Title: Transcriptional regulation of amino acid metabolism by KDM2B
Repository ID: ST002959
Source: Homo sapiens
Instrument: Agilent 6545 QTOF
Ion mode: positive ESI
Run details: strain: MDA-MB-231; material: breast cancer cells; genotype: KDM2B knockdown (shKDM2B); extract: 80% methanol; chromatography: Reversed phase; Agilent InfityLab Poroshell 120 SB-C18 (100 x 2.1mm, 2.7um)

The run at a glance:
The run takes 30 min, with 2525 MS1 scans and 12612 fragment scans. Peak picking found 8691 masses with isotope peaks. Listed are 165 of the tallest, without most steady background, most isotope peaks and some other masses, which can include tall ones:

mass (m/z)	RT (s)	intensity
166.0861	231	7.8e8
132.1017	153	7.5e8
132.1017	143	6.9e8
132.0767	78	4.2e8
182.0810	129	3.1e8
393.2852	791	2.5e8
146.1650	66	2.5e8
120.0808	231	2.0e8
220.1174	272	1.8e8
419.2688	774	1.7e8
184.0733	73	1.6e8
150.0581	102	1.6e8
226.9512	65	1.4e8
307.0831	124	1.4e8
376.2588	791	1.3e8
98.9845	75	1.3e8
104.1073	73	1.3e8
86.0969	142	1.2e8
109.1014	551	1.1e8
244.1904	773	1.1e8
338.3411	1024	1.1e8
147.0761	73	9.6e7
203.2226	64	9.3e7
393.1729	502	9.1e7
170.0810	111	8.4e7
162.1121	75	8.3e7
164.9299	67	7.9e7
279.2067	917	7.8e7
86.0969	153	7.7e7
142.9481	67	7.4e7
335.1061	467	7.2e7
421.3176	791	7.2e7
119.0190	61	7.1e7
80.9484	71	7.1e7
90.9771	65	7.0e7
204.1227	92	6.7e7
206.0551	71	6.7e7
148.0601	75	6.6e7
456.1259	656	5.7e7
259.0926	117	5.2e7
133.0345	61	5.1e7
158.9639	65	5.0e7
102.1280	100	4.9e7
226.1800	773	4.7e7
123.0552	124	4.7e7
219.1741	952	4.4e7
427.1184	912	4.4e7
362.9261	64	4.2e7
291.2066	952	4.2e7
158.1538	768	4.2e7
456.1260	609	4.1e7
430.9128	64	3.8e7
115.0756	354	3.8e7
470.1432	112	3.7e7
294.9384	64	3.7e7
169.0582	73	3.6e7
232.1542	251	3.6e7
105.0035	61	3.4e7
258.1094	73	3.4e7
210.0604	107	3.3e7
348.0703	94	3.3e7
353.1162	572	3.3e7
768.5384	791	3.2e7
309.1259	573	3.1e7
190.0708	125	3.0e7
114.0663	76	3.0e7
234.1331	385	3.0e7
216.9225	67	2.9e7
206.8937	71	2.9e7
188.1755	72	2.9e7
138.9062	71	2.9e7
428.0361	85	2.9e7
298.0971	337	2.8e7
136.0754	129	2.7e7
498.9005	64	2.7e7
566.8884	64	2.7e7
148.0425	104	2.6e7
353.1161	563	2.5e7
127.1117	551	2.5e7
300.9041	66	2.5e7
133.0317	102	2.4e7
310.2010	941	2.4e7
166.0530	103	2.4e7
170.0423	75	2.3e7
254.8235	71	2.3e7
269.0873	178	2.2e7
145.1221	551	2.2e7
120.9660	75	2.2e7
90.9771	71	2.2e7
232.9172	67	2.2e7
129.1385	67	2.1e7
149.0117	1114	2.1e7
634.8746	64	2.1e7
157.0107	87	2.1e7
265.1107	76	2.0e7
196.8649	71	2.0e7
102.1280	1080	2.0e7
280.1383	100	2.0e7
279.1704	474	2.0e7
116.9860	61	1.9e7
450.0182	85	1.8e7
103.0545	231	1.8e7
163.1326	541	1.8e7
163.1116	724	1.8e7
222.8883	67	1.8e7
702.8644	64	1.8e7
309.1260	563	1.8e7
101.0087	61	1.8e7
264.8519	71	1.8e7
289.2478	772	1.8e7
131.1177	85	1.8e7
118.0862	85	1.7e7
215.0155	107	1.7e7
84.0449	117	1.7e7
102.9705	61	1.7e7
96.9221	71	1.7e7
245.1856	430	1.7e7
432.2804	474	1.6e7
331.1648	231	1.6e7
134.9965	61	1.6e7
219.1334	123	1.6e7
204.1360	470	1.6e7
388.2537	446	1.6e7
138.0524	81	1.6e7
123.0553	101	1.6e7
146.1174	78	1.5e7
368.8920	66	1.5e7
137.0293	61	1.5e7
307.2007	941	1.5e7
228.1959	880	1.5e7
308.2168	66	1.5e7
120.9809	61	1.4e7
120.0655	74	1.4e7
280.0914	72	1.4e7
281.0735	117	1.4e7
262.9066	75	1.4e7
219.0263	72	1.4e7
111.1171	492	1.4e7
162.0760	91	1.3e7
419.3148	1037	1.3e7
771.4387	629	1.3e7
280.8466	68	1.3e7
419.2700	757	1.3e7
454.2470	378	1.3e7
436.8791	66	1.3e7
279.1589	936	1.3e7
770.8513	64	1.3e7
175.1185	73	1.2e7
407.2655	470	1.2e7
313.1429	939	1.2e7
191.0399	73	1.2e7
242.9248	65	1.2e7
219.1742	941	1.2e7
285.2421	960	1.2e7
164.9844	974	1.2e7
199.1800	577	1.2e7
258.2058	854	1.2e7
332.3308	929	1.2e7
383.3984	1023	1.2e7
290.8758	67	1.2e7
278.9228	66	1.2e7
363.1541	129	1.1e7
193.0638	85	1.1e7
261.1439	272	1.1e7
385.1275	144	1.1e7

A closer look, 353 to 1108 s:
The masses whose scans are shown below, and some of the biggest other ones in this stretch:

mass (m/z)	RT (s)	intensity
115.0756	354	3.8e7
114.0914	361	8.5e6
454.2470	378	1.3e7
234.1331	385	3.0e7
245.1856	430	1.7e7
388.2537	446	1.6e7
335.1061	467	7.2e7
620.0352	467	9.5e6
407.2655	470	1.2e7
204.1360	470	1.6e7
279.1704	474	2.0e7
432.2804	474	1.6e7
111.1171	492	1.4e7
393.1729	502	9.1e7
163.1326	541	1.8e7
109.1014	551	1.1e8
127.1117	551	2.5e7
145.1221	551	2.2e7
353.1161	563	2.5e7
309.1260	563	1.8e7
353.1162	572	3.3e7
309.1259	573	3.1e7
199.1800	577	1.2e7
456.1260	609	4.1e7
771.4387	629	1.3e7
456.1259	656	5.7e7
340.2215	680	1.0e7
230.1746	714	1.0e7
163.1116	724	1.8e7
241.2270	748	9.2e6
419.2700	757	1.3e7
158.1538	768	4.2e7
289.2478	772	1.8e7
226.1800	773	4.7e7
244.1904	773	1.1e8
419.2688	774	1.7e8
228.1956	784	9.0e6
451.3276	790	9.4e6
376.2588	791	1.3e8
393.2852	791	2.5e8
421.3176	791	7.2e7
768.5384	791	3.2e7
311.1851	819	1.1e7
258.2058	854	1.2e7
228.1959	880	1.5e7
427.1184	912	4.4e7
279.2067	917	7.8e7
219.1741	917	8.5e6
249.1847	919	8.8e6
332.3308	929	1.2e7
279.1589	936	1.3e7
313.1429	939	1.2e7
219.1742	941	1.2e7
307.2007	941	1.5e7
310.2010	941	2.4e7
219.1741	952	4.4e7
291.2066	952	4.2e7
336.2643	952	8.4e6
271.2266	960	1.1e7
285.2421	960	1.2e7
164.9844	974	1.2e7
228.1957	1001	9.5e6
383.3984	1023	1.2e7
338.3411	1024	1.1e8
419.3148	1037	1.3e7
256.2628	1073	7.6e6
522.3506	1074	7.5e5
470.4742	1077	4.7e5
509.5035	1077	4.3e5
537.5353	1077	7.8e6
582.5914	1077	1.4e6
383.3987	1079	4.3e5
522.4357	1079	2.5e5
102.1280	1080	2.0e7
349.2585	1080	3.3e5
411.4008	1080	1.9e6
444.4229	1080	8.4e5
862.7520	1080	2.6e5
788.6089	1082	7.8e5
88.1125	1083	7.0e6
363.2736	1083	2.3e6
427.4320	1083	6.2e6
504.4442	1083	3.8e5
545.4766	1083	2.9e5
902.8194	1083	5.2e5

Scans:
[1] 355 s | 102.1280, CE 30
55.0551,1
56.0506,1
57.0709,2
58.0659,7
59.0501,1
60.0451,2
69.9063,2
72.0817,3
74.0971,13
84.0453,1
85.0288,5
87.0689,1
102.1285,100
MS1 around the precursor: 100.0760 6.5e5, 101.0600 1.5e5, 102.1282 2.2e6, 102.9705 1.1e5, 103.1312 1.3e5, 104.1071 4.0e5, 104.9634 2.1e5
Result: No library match. No formula scored well. Mass differences fit C2H4 to 74.0971, C2H7N to 57.0709. Fragments with one fitting formula: 74.0971 C4H12N+.

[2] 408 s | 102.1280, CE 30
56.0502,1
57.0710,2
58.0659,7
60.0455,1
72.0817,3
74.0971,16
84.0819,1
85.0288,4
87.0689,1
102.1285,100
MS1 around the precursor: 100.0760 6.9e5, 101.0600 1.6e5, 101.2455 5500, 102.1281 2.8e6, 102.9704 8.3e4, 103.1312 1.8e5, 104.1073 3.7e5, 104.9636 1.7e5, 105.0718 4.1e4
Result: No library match. No formula scored well. Mass differences fit C2H4 to 74.0971, C2H7N to 57.0710. Fragments with one fitting formula: 74.0971 C4H12N+.

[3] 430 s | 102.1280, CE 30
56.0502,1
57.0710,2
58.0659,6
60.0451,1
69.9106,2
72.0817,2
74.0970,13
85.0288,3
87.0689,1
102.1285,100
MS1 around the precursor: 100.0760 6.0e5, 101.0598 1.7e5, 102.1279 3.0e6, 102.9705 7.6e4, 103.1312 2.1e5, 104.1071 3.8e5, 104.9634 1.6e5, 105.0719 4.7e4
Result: Likely Triethylamine, CCN(CC)CC (C6H15N, [M+H]+). (p = 0.75). Class: Organonitrogen compounds.
Candidates for C6H15N [M+H]+, with the chance of each:
  Triethylamine, CCN(CC)CC: 75%
  other: 25%
Peaks:
  m/z 102.1285 C6H16N+ (precursor)
  m/z 74.0970 C4H12N+
  m/z 72.0817 C4H10N+
  m/z 58.0659 C3H8N+
  m/z 57.0710 C4H9+

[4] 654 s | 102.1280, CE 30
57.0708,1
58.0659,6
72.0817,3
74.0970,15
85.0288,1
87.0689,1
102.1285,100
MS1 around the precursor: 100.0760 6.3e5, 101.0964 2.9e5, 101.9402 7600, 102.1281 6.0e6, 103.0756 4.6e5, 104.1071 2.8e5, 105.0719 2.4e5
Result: Likely Triethylamine, CCN(CC)CC (C6H15N, [M+H]+). (p = 0.77). Class: Organonitrogen compounds.
Candidates for C6H15N [M+H]+, with the chance of each:
  Triethylamine, CCN(CC)CC: 77%
  other: 23%
Peaks:
  m/z 102.1285 C6H16N+ (precursor)
  m/z 74.0970 C4H12N+
  m/z 72.0817 C4H10N+
  m/z 58.0659 C3H8N+
  m/z 57.0708 C4H9+

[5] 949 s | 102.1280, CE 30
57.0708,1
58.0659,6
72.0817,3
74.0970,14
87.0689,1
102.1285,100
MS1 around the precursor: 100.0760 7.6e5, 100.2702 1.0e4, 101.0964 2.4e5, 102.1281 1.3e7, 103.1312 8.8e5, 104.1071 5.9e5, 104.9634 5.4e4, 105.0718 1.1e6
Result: Likely Triethylamine, CCN(CC)CC (C6H15N, [M+H]+). (p = 0.78). Class: Organonitrogen compounds.
Candidates for C6H15N [M+H]+, with the chance of each:
  Triethylamine, CCN(CC)CC: 78%
  other: 22%
Peaks:
  m/z 102.1285 C6H16N+ (precursor)
  m/z 74.0970 C4H12N+
  m/z 72.0817 C4H10N+
  m/z 58.0659 C3H8N+
  m/z 57.0708 C4H9+

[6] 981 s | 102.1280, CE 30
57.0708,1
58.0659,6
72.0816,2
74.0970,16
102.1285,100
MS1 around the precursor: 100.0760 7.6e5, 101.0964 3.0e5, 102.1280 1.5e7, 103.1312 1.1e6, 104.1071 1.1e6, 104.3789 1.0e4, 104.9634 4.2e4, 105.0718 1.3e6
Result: Likely Triethylamine, CCN(CC)CC (C6H15N, [M+H]+). (p = 0.78). Class: Organonitrogen compounds.
Candidates for C6H15N [M+H]+, with the chance of each:
  Triethylamine, CCN(CC)CC: 78%
  other: 22%
Peaks:
  m/z 102.1285 C6H16N+ (precursor)
  m/z 74.0970 C4H12N+
  m/z 72.0816 C4H10N+
  m/z 58.0659 C3H8N+
  m/z 57.0708 C4H9+

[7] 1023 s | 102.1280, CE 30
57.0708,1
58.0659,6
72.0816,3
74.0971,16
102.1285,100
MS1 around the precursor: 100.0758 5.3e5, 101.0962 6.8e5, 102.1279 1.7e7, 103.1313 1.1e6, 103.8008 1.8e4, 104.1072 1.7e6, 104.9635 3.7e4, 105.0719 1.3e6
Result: Likely Triethylamine, CCN(CC)CC (C6H15N, [M+H]+). (p = 0.78). Class: Organonitrogen compounds.
Candidates for C6H15N [M+H]+, with the chance of each:
  Triethylamine, CCN(CC)CC: 78%
  other: 22%
Peaks:
  m/z 102.1285 C6H16N+ (precursor)
  m/z 74.0971 C4H12N+
  m/z 72.0816 C4H10N+
  m/z 58.0659 C3H8N+
  m/z 57.0708 C4H9+

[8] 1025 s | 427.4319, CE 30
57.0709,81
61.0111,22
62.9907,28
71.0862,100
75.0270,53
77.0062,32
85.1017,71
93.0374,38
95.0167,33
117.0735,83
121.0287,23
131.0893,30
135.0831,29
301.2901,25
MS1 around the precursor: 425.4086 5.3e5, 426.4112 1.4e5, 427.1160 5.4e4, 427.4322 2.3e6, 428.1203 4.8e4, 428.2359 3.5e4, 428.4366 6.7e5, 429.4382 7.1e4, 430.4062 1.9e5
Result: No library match. No formula scored well. Fragments with one fitting formula: 85.1017 C6H13+, 71.0862 C5H11+.

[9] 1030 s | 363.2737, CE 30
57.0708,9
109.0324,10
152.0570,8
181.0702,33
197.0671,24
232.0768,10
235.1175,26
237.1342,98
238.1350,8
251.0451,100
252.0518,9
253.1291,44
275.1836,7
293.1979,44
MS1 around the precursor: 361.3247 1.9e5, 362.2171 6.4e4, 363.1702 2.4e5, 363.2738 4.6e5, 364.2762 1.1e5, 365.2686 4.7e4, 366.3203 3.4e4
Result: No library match. No formula scored well.

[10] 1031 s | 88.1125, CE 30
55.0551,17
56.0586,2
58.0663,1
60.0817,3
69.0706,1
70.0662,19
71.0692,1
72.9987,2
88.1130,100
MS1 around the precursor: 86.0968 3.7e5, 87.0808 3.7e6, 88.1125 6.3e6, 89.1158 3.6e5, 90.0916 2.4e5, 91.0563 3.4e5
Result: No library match. No formula scored well. Mass differences fit C2H4 to 60.0817.

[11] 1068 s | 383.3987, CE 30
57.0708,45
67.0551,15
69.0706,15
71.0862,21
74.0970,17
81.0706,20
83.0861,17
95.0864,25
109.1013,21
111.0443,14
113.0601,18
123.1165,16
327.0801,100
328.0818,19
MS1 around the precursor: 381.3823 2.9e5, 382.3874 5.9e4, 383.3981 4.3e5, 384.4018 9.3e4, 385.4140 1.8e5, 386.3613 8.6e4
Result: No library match. No formula scored well. Fragments with one fitting formula: 113.0601 C6H9O2+, 111.0443 C6H7O2+, 109.1013 C8H13+, 95.0864 C7H11+, 83.0861 C6H11+, 81.0706 C6H9+, 74.0970 C4H12N+, 71.0862 C5H11+, 69.0706 C5H9+.

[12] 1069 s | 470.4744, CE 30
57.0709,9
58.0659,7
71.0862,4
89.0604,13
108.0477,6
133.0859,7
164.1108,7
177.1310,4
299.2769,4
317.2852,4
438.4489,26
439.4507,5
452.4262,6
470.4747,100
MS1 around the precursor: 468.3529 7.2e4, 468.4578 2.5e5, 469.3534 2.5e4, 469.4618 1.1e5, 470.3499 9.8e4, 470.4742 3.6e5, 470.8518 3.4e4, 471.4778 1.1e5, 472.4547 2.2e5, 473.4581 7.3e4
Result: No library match. No formula scored well. Fragments with one fitting formula: 133.0859 C6H13O3+, 89.0604 C4H9O2+, 71.0862 C5H11+. Possible markers: 133.0859 (polyethylene glycol unit), 89.0604 (polyethylene glycol unit).

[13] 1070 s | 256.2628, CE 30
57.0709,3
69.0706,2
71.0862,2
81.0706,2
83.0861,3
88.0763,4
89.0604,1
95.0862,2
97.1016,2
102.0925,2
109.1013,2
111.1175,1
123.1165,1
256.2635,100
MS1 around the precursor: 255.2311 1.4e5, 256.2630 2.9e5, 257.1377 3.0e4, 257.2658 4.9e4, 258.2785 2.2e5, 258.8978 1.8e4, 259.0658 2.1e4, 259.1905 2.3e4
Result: Tentatively Palmitamide, CCCCCCCCCCCCCCCC(N)=O or a related isomer (C16H33NO, [M+H]+). (p = 0.55).
Peaks:
  m/z 256.2635 C16H34NO+ (precursor)
  m/z 123.1165 C9H15+
  m/z 111.1175 C8H15+
  m/z 109.1013 C8H13+
  m/z 102.0925 C5H12NO+
  m/z 97.1016 C7H13+
  m/z 95.0862 C7H11+
  m/z 88.0763 C4H10NO+
  m/z 83.0861 C6H11+
  m/z 81.0706 C6H9+
  m/z 71.0862 C5H11+
  m/z 69.0706 C5H9+
  m/z 57.0709 C4H9+

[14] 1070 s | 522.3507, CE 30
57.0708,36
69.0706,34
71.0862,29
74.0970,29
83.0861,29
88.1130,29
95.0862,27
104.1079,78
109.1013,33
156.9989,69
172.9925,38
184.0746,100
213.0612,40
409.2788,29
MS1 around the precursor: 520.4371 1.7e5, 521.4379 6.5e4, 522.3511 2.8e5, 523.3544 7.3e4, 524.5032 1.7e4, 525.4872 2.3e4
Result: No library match. No formula scored well. Fragments with one fitting formula: 109.1013 C8H13+, 104.1079 C5H14NO+, 95.0862 C7H11+, 83.0861 C6H11+, 74.0970 C4H12N+, 71.0862 C5H11+, 69.0706 C5H9+. Possible markers: 104.1079 (choline).

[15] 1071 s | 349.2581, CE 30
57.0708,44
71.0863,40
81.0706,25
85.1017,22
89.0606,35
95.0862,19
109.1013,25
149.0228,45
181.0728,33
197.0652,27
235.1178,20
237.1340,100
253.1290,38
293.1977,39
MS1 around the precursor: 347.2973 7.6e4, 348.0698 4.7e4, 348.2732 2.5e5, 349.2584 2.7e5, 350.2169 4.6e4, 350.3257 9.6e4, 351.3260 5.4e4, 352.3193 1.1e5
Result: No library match. No formula scored well. Mass differences fit C4H8 to 293.1977. Fragments with one fitting formula: 109.1013 C8H13+, 95.0862 C7H11+, 89.0606 C4H9O2+, 85.1017 C6H13+, 81.0706 C6H9+. Possible markers: 89.0606 (polyethylene glycol unit).

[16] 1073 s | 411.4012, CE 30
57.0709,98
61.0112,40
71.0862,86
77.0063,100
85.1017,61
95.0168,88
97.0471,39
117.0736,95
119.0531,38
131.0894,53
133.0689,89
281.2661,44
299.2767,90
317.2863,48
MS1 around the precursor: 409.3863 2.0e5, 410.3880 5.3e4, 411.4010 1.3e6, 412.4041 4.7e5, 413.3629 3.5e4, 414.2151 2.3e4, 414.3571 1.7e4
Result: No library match. No formula scored well. Fragments with one fitting formula: 85.1017 C6H13+, 71.0862 C5H11+.

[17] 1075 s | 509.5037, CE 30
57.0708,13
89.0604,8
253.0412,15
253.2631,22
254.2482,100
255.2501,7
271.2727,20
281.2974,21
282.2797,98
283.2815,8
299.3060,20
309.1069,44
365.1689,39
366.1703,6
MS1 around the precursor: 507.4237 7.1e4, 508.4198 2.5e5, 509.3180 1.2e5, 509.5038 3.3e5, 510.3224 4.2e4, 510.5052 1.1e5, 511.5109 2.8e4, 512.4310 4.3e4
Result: [M+H]+ of C32H64N2O2; probably N-[2-(tetradecanoylamino)ethyl]hexadecanamide, CCCCCCCCCCCCCCCC(=O)NCCNC(=O)CCCCCCCCCCCCC or a near isomer. (p = 0.72).
Peaks:
  m/z 299.3060 C18H39N2O+
  m/z 282.2797 C18H36NO+
  m/z 254.2482 C16H32NO+
  m/z 57.0708 C4H9+

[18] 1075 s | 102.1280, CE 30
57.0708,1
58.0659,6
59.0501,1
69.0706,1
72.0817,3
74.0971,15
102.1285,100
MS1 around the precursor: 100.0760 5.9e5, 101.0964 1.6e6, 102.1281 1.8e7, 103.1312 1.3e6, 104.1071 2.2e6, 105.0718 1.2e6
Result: Likely Triethylamine, CCN(CC)CC (C6H15N, [M+H]+). (p = 0.77). Class: Organonitrogen compounds.
Candidates for C6H15N [M+H]+, with the chance of each:
  Triethylamine, CCN(CC)CC: 77%
  other: 23%
Peaks:
  m/z 102.1285 C6H16N+ (precursor)
  m/z 74.0971 C4H12N+
  m/z 72.0817 C4H10N+
  m/z 58.0659 C3H8N+
  m/z 57.0708 C4H9+

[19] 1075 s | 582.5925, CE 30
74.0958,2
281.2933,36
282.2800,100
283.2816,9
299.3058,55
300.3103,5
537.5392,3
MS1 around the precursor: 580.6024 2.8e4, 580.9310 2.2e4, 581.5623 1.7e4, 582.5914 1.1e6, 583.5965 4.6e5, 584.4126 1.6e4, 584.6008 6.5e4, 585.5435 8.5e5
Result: Tentatively N-[2-(hexadecanoylamino)ethyl]octadecanamide, CCCCCCCCCCCCCCCCCC(=O)NCCNC(=O)CCCCCCCCCCCCCCC or a related isomer (C36H72N2O2, [M+NH4]+). (p = 0.65).
Peaks:
  m/z 299.3058 C18H39N2O+
  m/z 282.2800 C18H36NO+

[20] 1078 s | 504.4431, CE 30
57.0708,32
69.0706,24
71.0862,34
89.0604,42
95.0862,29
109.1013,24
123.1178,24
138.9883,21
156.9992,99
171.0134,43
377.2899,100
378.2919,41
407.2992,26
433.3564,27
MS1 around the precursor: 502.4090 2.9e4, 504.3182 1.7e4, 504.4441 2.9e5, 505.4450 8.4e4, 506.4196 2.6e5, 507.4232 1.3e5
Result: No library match. No formula scored well. Fragments with one fitting formula: 109.1013 C8H13+, 95.0862 C7H11+, 89.0604 C4H9O2+, 71.0862 C5H11+, 69.0706 C5H9+. Possible markers: 89.0604 (polyethylene glycol unit).

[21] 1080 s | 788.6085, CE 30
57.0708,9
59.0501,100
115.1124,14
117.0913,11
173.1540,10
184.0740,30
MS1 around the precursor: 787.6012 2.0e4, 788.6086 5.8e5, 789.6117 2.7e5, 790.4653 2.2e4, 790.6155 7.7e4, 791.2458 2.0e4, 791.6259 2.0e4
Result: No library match. No formula scored well. Fragments with one fitting formula: 173.1540 C10H21O2+, 117.0913 C6H13O2+, 115.1124 C7H15O+.

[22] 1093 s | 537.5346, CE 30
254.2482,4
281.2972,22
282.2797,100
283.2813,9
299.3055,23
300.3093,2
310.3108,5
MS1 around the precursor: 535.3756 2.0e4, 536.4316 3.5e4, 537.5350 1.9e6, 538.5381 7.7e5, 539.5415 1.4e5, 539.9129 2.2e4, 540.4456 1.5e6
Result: Tentatively N-[2-(hexadecanoylamino)ethyl]hexadecanamide, CCCCCCCCCCCCCCCC(=O)NCCNC(=O)CCCCCCCCCCCCCCC or a related isomer (C34H68N2O2, [M+H]+). (p = 0.68). Class: Fatty Acyls.
Peaks:
  m/z 310.3108 C20H40NO+
  m/z 282.2797 C18H36NO+
  m/z 254.2482 C16H32NO+

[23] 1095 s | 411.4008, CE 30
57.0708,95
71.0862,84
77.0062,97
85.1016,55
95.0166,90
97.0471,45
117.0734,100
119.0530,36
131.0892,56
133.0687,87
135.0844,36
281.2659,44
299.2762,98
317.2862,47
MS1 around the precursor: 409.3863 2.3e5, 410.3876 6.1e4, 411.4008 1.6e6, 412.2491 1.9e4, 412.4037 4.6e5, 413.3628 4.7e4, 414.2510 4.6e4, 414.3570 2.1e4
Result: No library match. No formula scored well. Fragments with one fitting formula: 85.1016 C6H13+, 71.0862 C5H11+.

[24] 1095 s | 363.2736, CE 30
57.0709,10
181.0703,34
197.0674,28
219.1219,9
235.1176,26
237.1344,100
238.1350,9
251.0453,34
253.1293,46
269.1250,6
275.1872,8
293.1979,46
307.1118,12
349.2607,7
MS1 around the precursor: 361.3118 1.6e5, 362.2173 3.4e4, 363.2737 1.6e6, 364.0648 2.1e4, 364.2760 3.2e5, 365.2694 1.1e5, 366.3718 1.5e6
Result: Tentative composition C19H39O6+. This spectrum alone may not be enough to confirm it. (p = 0.65).
Peaks:
  m/z 349.2607 C18H37O6+
  m/z 293.1979 C14H29O6+
  m/z 275.1872 C14H27O5+
  m/z 237.1344 C10H21O6+
  m/z 235.1176 C10H19O6+
  m/z 57.0709 C4H9+

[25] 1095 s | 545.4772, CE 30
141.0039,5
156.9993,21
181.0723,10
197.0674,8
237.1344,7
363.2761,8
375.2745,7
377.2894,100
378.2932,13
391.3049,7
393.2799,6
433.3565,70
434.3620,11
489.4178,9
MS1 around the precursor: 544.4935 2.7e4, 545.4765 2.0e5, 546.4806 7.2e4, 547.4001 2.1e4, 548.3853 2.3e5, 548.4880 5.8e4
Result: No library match. No formula scored well.

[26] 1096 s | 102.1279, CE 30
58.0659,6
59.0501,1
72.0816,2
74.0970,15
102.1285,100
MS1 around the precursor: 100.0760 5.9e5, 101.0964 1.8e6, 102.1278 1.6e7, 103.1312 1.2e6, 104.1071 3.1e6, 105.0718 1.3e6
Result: Likely Triethylamine, CCN(CC)CC (C6H15N, [M+H]+). (p = 0.77). Class: Organonitrogen compounds.
Candidates for C6H15N [M+H]+, with the chance of each:
  Triethylamine, CCN(CC)CC: 77%
  other: 23%
Peaks:
  m/z 102.1285 C6H16N+ (precursor)
  m/z 74.0970 C4H12N+
  m/z 72.0816 C4H10N+
  m/z 58.0659 C3H8N+

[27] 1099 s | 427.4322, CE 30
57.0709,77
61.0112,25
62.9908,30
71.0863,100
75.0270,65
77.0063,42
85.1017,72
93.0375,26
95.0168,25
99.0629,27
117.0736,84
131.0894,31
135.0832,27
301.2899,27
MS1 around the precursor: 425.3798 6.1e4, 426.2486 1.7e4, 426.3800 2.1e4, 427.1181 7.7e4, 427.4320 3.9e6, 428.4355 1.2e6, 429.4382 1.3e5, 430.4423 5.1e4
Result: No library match. No formula scored well. Fragments with one fitting formula: 85.1017 C6H13+, 71.0863 C5H11+.

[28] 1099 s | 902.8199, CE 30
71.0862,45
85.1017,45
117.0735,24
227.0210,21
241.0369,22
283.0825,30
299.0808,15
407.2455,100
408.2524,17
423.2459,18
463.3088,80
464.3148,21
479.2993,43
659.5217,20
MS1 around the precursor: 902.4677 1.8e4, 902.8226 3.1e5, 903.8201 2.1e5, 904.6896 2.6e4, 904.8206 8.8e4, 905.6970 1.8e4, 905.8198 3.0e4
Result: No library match. No formula scored well. Fragments with one fitting formula: 85.1017 C6H13+, 71.0862 C5H11+.

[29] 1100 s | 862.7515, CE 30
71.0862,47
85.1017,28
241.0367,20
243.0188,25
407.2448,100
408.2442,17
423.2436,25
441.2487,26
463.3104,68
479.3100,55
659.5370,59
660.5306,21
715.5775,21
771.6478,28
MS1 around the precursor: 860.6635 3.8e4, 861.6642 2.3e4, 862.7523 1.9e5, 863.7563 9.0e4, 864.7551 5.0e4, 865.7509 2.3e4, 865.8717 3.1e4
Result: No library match. No formula scored well. Fragments with one fitting formula: 85.1017 C6H13+, 71.0862 C5H11+.

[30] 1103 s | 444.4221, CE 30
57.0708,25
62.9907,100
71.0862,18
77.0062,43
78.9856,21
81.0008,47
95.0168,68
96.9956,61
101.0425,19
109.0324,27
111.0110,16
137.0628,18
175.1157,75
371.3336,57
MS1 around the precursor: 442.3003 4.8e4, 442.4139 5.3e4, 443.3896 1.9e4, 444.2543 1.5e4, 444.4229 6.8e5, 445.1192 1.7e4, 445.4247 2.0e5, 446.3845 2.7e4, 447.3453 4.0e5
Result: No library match. No formula scored well. Fragments with one fitting formula: 71.0862 C5H11+.

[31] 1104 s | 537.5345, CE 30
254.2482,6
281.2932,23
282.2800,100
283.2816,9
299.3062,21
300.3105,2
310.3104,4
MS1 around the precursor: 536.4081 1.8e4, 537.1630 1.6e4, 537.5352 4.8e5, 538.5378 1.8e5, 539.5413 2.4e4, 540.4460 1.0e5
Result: Tentatively N-[2-(hexadecanoylamino)ethyl]hexadecanamide, CCCCCCCCCCCCCCCC(=O)NCCNC(=O)CCCCCCCCCCCCCCC or a related isomer (C34H68N2O2, [M+H]+). (p = 0.68). Class: Fatty Acyls.
Peaks:
  m/z 299.3062 C18H39N2O+
  m/z 282.2800 C18H36NO+
  m/z 254.2482 C16H32NO+

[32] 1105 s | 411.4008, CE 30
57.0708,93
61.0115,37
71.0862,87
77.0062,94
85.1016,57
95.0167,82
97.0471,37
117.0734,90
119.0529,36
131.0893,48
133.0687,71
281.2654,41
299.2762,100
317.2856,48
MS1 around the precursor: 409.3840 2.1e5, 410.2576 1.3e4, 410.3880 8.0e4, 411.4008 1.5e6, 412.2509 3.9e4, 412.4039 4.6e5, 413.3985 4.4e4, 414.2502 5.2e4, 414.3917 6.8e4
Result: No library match. No formula scored well. Fragments with one fitting formula: 85.1016 C6H13+, 71.0862 C5H11+.

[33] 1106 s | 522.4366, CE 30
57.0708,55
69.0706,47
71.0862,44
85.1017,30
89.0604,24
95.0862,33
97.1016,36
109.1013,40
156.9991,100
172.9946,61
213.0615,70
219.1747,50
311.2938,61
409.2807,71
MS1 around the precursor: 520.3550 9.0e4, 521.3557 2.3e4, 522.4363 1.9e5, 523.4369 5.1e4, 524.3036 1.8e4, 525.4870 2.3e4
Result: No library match. No formula scored well. Fragments with one fitting formula: 109.1013 C8H13+, 97.1016 C7H13+, 95.0862 C7H11+, 89.0604 C4H9O2+, 85.1017 C6H13+, 71.0862 C5H11+, 69.0706 C5H9+. Possible markers: 89.0604 (polyethylene glycol unit).

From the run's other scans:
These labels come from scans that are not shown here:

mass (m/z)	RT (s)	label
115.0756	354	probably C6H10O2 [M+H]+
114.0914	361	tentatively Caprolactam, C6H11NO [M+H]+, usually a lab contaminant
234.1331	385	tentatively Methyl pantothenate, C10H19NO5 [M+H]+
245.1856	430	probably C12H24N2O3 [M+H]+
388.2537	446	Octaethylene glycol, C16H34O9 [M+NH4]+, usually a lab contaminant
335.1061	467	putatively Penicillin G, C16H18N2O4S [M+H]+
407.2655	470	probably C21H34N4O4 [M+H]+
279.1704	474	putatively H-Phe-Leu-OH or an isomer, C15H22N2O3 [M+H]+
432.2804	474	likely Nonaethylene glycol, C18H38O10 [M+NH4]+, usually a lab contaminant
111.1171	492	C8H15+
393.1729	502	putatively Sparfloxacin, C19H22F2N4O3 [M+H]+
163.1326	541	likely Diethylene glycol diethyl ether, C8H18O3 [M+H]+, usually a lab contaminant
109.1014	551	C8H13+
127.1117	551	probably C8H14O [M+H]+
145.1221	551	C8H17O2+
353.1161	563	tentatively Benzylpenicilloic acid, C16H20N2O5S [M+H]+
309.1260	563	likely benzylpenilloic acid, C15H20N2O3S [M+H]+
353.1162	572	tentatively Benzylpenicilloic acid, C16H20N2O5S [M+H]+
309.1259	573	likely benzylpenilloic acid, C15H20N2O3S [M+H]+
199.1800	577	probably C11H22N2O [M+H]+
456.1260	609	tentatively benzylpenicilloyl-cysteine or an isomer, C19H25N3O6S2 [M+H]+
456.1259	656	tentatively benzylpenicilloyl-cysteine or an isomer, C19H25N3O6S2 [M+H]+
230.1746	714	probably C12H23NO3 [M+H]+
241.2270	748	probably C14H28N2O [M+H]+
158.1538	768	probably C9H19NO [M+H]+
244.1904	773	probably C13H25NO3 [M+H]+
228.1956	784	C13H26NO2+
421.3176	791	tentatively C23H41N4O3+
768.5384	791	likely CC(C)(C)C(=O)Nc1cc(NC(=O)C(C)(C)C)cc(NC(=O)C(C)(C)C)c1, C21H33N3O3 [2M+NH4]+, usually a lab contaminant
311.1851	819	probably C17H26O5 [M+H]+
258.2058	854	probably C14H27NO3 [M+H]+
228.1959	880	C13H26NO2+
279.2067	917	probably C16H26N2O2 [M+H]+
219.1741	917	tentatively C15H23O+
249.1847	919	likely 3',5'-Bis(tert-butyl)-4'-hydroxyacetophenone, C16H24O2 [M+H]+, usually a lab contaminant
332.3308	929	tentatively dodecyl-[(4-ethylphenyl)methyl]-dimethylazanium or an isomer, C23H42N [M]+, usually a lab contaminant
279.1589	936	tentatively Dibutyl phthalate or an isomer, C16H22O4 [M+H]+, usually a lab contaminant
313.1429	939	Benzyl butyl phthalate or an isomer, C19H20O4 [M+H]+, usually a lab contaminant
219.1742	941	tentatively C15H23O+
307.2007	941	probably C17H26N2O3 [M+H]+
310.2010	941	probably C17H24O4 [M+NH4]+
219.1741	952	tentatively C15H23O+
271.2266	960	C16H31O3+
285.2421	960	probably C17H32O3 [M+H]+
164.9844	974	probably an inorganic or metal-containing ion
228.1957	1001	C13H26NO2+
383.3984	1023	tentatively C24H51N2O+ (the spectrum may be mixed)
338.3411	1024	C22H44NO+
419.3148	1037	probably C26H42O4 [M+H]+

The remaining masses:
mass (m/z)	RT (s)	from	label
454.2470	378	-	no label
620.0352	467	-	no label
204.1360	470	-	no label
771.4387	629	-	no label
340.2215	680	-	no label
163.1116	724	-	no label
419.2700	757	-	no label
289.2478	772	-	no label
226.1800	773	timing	probably [M+H-H2O]+ of the molecule that gives 244.1904 (C13H25NO3)
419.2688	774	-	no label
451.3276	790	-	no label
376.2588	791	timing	probably [M+H]+ of the molecule that gives 768.5384 (C21H33N3O3), usually a lab contaminant
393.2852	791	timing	probably [M+NH4]+ of the molecule that gives 768.5384 (C21H33N3O3), usually a lab contaminant
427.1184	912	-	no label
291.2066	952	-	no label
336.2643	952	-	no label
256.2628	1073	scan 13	tentatively Palmitamide or an isomer, C16H33NO [M+H]+, usually a lab contaminant
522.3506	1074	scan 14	no label
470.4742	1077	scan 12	no label
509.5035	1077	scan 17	likely N-[2-(tetradecanoylamino)ethyl]hexadecanamide or an isomer, C32H64N2O2 [M+H]+, usually a lab contaminant
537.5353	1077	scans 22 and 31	tentatively N-[2-(hexadecanoylamino)ethyl]hexadecanamide or an isomer, C34H68N2O2 [M+H]+, usually a lab contaminant
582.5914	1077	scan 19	tentatively N-[2-(hexadecanoylamino)ethyl]octadecanamide or an isomer, C36H72N2O2 [M+NH4]+, usually a lab contaminant
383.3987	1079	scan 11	no label
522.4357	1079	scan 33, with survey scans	probably an isotope peak of 520.4360
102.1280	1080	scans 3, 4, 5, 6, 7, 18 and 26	likely Triethylamine, C6H15N [M+H]+, usually a lab contaminant
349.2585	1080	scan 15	no label
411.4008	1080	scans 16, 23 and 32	no label
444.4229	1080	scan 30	no label
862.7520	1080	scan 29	no label
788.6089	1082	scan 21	no label
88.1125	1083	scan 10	no label
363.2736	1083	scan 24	tentatively C19H39O6+
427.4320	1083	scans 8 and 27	no label
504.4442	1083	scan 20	no label
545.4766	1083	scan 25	no label
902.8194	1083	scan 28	no label

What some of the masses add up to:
- At 773 s, 2 masses probably come from one molecule, C13H25NO3: 244.1904 [M+H]+ and 226.1800 [M+H-H2O]+.
- At 791 s, 3 masses probably come from one molecule, likely CC(C)(C)C(=O)Nc1cc(NC(=O)C(C)(C)C)cc(NC(=O)C(C)(C)C)c1 (C21H33N3O3), usually a lab contaminant: 768.5384 [2M+NH4]+, 376.2588 [M+H]+ and 393.2852 [M+NH4]+.